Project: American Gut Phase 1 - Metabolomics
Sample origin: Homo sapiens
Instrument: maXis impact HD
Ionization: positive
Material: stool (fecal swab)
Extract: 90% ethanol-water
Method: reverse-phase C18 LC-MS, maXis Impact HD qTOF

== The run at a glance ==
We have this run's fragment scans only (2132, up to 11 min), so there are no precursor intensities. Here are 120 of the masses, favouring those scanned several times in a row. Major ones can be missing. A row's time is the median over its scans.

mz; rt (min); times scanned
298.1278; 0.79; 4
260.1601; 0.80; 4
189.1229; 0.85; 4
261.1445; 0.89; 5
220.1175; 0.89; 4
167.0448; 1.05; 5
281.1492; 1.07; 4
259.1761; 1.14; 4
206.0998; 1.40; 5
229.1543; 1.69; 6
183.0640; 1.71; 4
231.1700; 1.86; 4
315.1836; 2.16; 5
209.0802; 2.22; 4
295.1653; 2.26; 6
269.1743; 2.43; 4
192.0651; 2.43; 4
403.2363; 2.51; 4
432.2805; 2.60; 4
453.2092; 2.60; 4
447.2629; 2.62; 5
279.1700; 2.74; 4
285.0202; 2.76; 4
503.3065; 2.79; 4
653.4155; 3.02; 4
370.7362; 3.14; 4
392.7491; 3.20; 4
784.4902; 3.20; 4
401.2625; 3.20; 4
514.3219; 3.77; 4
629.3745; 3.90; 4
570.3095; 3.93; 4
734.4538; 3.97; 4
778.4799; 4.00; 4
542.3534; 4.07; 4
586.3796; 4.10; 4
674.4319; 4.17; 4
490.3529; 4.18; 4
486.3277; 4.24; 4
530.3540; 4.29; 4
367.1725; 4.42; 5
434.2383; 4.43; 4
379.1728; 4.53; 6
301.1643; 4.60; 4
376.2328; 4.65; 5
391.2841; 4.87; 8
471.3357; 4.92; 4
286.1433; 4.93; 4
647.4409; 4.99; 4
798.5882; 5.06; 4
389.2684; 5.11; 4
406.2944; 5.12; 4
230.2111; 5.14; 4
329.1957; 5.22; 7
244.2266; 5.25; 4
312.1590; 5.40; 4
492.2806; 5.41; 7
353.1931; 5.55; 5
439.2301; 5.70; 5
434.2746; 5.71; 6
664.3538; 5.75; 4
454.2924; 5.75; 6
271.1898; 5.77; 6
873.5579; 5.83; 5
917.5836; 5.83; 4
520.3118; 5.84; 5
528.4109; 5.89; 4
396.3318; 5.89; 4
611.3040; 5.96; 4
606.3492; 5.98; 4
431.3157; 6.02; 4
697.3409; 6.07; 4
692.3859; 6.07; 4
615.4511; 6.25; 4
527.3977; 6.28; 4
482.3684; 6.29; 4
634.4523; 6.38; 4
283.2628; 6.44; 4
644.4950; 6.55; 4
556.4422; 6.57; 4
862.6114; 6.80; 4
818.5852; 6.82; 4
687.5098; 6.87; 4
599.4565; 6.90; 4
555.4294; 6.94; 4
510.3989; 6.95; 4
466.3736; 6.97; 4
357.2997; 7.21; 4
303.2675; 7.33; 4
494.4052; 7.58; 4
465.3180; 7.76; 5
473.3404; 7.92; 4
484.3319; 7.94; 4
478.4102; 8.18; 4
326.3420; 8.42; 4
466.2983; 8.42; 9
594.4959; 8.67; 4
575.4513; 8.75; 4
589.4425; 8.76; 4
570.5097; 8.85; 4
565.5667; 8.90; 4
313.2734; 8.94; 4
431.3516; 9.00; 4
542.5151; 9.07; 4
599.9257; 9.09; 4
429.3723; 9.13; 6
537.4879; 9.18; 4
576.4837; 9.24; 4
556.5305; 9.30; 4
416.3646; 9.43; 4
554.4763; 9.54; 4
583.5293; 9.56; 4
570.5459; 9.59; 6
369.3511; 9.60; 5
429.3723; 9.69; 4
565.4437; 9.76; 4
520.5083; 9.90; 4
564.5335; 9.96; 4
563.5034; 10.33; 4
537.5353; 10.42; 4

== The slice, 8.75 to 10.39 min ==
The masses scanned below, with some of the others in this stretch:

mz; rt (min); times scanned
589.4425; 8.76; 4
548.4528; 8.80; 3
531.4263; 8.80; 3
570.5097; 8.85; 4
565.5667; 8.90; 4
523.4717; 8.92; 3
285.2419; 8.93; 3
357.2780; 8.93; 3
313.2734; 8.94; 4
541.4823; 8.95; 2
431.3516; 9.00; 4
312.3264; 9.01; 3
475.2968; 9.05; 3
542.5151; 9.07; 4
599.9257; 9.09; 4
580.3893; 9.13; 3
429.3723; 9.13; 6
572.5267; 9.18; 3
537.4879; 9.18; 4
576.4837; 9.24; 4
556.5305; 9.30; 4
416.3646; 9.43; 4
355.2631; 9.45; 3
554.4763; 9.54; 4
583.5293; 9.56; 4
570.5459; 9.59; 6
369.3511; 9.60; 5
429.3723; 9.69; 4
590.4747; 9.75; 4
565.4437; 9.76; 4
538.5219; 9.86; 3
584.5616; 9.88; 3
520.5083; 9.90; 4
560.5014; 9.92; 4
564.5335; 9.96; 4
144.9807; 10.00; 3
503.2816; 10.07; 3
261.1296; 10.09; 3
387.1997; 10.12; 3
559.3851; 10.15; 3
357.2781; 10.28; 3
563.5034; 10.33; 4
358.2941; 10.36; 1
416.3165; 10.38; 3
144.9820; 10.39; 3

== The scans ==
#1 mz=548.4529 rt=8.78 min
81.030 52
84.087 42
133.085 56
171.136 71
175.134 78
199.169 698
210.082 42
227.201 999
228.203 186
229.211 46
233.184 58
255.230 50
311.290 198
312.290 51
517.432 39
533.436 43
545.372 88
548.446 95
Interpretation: The ion is C30H62NO7+.

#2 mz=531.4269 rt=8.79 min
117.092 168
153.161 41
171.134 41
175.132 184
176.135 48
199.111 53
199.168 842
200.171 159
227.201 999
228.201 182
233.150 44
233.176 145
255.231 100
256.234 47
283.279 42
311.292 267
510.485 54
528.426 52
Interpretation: The ion is C30H59O7+. A better scan would help confirm this.

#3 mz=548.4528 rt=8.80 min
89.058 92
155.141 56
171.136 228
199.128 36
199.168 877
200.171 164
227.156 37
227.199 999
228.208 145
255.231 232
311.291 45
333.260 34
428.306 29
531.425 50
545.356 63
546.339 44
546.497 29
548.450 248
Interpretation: Tentatively CCCCCCCCCCCC(=O)OCCOCCOCCOCCOC(=O)CCCCCCCCC or a related isomer (C30H58O7, [M+NH4]+).
Fragment ions:
  548.450 C30H62NO7+ (precursor)
  255.231 C16H31O2+
  227.199 C14H27O2+
  199.168 C12H23O2+

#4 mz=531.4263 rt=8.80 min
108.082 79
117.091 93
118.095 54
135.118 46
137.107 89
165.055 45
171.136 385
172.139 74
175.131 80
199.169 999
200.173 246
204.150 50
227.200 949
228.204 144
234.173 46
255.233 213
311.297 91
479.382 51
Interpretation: Appears at about the same time as scan 3, and the two masses fit one molecule, C30H58O7, as [M+NH4]+ there and [M+H]+ here. That would make the ion C30H59O7+.
Fragment ions:
  227.200 C14H27O2+
  199.169 C12H23O2+
  175.131 C9H19O3+
  165.055 C9H9O3+
  117.091 C6H13O2+

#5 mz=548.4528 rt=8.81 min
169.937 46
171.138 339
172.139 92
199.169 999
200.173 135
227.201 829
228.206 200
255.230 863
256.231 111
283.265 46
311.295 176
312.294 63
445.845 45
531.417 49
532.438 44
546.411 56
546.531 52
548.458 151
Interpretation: Tentative composition C30H62NO7+. A better scan would help confirm this.

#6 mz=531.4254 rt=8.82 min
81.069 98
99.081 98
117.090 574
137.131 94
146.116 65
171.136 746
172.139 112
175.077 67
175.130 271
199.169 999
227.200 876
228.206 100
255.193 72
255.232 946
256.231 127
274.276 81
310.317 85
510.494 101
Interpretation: Appears at about the same time as scan 3, and together they fit one molecule, C30H58O7, as [M+NH4]+ there and [M+H]+ here. So this ion is probably C30H59O7+.
Fragment ions:
  227.200 C14H27O2+
  199.169 C12H23O2+
  137.131 C10H17+
  117.090 C6H13O2+
  99.081 C6H11O+
  81.069 C6H9+
Structure candidates for C30H58O7 [M+H]+, most likely first:
  CCCCCCCCC(=O)OCC(C)OCC(C)OCC(C)OCC(C)OC(=O)CCCCCCCC (0.07)
  CC(C)CCCCCC(=O)OCC(C)OCC(C)OCC(C)OCC(C)OC(=O)CCCCCC(C)C (0.04)
  none of these (0.89)

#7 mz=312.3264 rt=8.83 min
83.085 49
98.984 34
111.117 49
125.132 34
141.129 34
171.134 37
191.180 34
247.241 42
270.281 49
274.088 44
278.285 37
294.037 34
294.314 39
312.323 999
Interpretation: Tentative composition C20H42NO+. A better scan would help confirm this.

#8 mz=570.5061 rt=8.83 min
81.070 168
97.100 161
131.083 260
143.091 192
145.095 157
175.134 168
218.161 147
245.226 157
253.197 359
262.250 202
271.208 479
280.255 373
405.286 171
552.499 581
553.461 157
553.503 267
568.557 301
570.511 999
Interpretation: Fragments with one fitting formula: 97.100 C7H13+, 81.070 C6H9+.

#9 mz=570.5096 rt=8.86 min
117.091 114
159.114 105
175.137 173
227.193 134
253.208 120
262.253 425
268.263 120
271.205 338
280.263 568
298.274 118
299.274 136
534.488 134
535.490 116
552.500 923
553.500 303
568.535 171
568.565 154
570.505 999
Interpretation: The ion is C34H68NO5+. A better scan would help confirm this.

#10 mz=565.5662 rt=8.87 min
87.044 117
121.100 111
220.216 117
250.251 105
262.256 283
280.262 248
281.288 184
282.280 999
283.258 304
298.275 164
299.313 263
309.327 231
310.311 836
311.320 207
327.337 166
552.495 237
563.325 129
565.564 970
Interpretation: The ion is C36H73N2O2+. A better scan would help confirm this.

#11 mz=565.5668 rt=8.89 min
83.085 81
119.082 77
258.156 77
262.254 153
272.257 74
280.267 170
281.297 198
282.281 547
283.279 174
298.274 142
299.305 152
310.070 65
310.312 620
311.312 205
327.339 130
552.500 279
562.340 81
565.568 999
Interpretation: Fragments with one fitting formula: 83.085 C6H11+.

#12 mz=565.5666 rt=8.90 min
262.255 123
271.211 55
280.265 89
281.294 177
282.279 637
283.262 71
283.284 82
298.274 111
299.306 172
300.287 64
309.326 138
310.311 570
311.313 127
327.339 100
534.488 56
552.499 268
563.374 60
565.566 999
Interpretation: Tentative composition C36H73N2O2+.

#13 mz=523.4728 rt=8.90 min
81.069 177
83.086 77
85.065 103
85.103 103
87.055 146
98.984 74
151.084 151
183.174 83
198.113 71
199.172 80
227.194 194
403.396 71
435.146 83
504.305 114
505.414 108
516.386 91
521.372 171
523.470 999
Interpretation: Fragments with one fitting formula: 87.055 C3H7N2O+, 81.069 C6H9+.

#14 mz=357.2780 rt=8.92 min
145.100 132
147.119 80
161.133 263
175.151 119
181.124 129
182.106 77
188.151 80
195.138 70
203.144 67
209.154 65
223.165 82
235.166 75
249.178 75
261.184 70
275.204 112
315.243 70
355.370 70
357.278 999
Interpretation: Tentative composition C24H37O2+.

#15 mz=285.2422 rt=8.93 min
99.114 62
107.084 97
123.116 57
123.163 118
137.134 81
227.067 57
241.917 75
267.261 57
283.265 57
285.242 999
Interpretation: Tentative composition C17H33O3+. May be an in-source fragment.

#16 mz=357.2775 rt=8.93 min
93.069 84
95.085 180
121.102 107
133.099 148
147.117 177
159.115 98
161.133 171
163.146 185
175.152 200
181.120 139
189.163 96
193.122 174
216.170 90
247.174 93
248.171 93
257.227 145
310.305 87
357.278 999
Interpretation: The ion is C24H37O2+.

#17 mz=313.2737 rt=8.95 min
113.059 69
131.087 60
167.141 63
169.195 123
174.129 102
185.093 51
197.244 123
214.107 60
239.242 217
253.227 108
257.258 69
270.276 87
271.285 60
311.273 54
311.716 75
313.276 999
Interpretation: Fragments with one fitting formula: 169.195 C12H25+, 113.059 C6H9O2+.

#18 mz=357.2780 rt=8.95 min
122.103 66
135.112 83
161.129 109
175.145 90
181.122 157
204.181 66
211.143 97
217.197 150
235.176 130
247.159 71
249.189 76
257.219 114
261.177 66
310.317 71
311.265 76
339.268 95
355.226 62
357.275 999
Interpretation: Tentative composition C24H37O2+.

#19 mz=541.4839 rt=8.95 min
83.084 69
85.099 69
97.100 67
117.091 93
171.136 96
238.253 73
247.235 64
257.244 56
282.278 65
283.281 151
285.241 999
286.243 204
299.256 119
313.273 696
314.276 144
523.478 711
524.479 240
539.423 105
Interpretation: C33H65O5+; most likely C33H64O5 as [M+H]+. No structure assigned. A better scan would help confirm this.
Fragment ions:
  313.273 C19H37O3+
  299.256 C18H35O3+
  285.241 C17H33O3+
  171.136 C10H19O2+
  117.091 C6H13O2+
  97.100 C7H13+

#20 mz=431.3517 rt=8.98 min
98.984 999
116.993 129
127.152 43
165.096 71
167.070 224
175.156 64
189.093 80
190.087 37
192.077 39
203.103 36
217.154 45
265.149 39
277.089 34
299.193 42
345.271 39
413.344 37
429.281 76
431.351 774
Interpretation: Tentative composition C28H47O3+. A better scan would help confirm this. Some main peaks are unassigned, so the spectrum may be mixed.

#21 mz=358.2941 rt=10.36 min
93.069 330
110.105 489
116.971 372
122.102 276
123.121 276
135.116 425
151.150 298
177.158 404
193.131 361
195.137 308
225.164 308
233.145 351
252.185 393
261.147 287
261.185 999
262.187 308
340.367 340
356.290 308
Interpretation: Fragments with one fitting formula: 135.116 C10H15+, 93.069 C7H9+.

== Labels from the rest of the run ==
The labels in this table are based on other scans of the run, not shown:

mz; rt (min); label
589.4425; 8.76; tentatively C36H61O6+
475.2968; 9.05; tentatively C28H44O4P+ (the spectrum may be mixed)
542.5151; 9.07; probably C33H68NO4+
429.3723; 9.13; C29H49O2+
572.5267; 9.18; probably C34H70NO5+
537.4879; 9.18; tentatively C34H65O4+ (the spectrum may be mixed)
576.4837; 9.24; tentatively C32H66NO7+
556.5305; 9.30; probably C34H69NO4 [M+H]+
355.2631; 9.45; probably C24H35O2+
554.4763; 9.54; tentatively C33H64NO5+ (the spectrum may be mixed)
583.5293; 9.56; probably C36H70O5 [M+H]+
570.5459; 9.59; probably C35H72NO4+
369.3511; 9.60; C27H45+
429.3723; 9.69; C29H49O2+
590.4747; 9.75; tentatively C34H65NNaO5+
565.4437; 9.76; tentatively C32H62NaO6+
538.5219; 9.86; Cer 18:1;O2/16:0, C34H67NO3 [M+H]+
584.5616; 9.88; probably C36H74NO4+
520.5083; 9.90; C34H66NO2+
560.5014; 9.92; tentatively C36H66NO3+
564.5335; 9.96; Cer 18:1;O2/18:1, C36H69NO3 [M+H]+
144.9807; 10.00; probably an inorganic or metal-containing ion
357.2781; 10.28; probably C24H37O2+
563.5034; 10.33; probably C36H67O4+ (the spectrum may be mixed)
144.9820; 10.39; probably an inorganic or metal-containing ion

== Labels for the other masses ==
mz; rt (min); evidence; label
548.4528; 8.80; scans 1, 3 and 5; tentatively CCCCCCCCCCCC(=O)OCCOCCOCCOCCOC(=O)CCCCCCCCC or an isomer, C30H58O7 [M+NH4]+, usually a lab contaminant
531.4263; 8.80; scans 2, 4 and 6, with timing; probably [M+H]+ of the molecule that gives 548.4528 (tentatively CCCCCCCCCCCC(=O)OCCOCCOCCOCCOC(=O)CCCCCCCCC or an isomer), usually a lab contaminant
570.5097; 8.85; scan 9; probably C34H68NO5+
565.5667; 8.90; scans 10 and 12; probably C36H73N2O2+
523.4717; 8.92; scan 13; unknown
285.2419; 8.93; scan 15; tentatively C17H33O3+
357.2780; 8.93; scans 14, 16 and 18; tentatively C24H37O2+
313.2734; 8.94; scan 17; unknown
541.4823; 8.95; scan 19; probably C33H64O5 [M+H]+
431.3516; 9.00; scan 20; tentatively C28H47O3+ (the spectrum may be mixed)
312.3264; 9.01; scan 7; tentatively C20H42NO+
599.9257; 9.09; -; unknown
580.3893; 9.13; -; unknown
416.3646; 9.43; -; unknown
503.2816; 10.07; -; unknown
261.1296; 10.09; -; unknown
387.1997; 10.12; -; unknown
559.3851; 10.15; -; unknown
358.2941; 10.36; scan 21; unknown
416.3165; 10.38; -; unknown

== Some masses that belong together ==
- At 8.80 min, 2 masses probably come from one molecule, tentatively CCCCCCCCCCCC(=O)OCCOCCOCCOCCOC(=O)CCCCCCCCC or an isomer (C30H58O7), usually a lab contaminant: 548.4528 [M+NH4]+ and 531.4263 [M+H]+.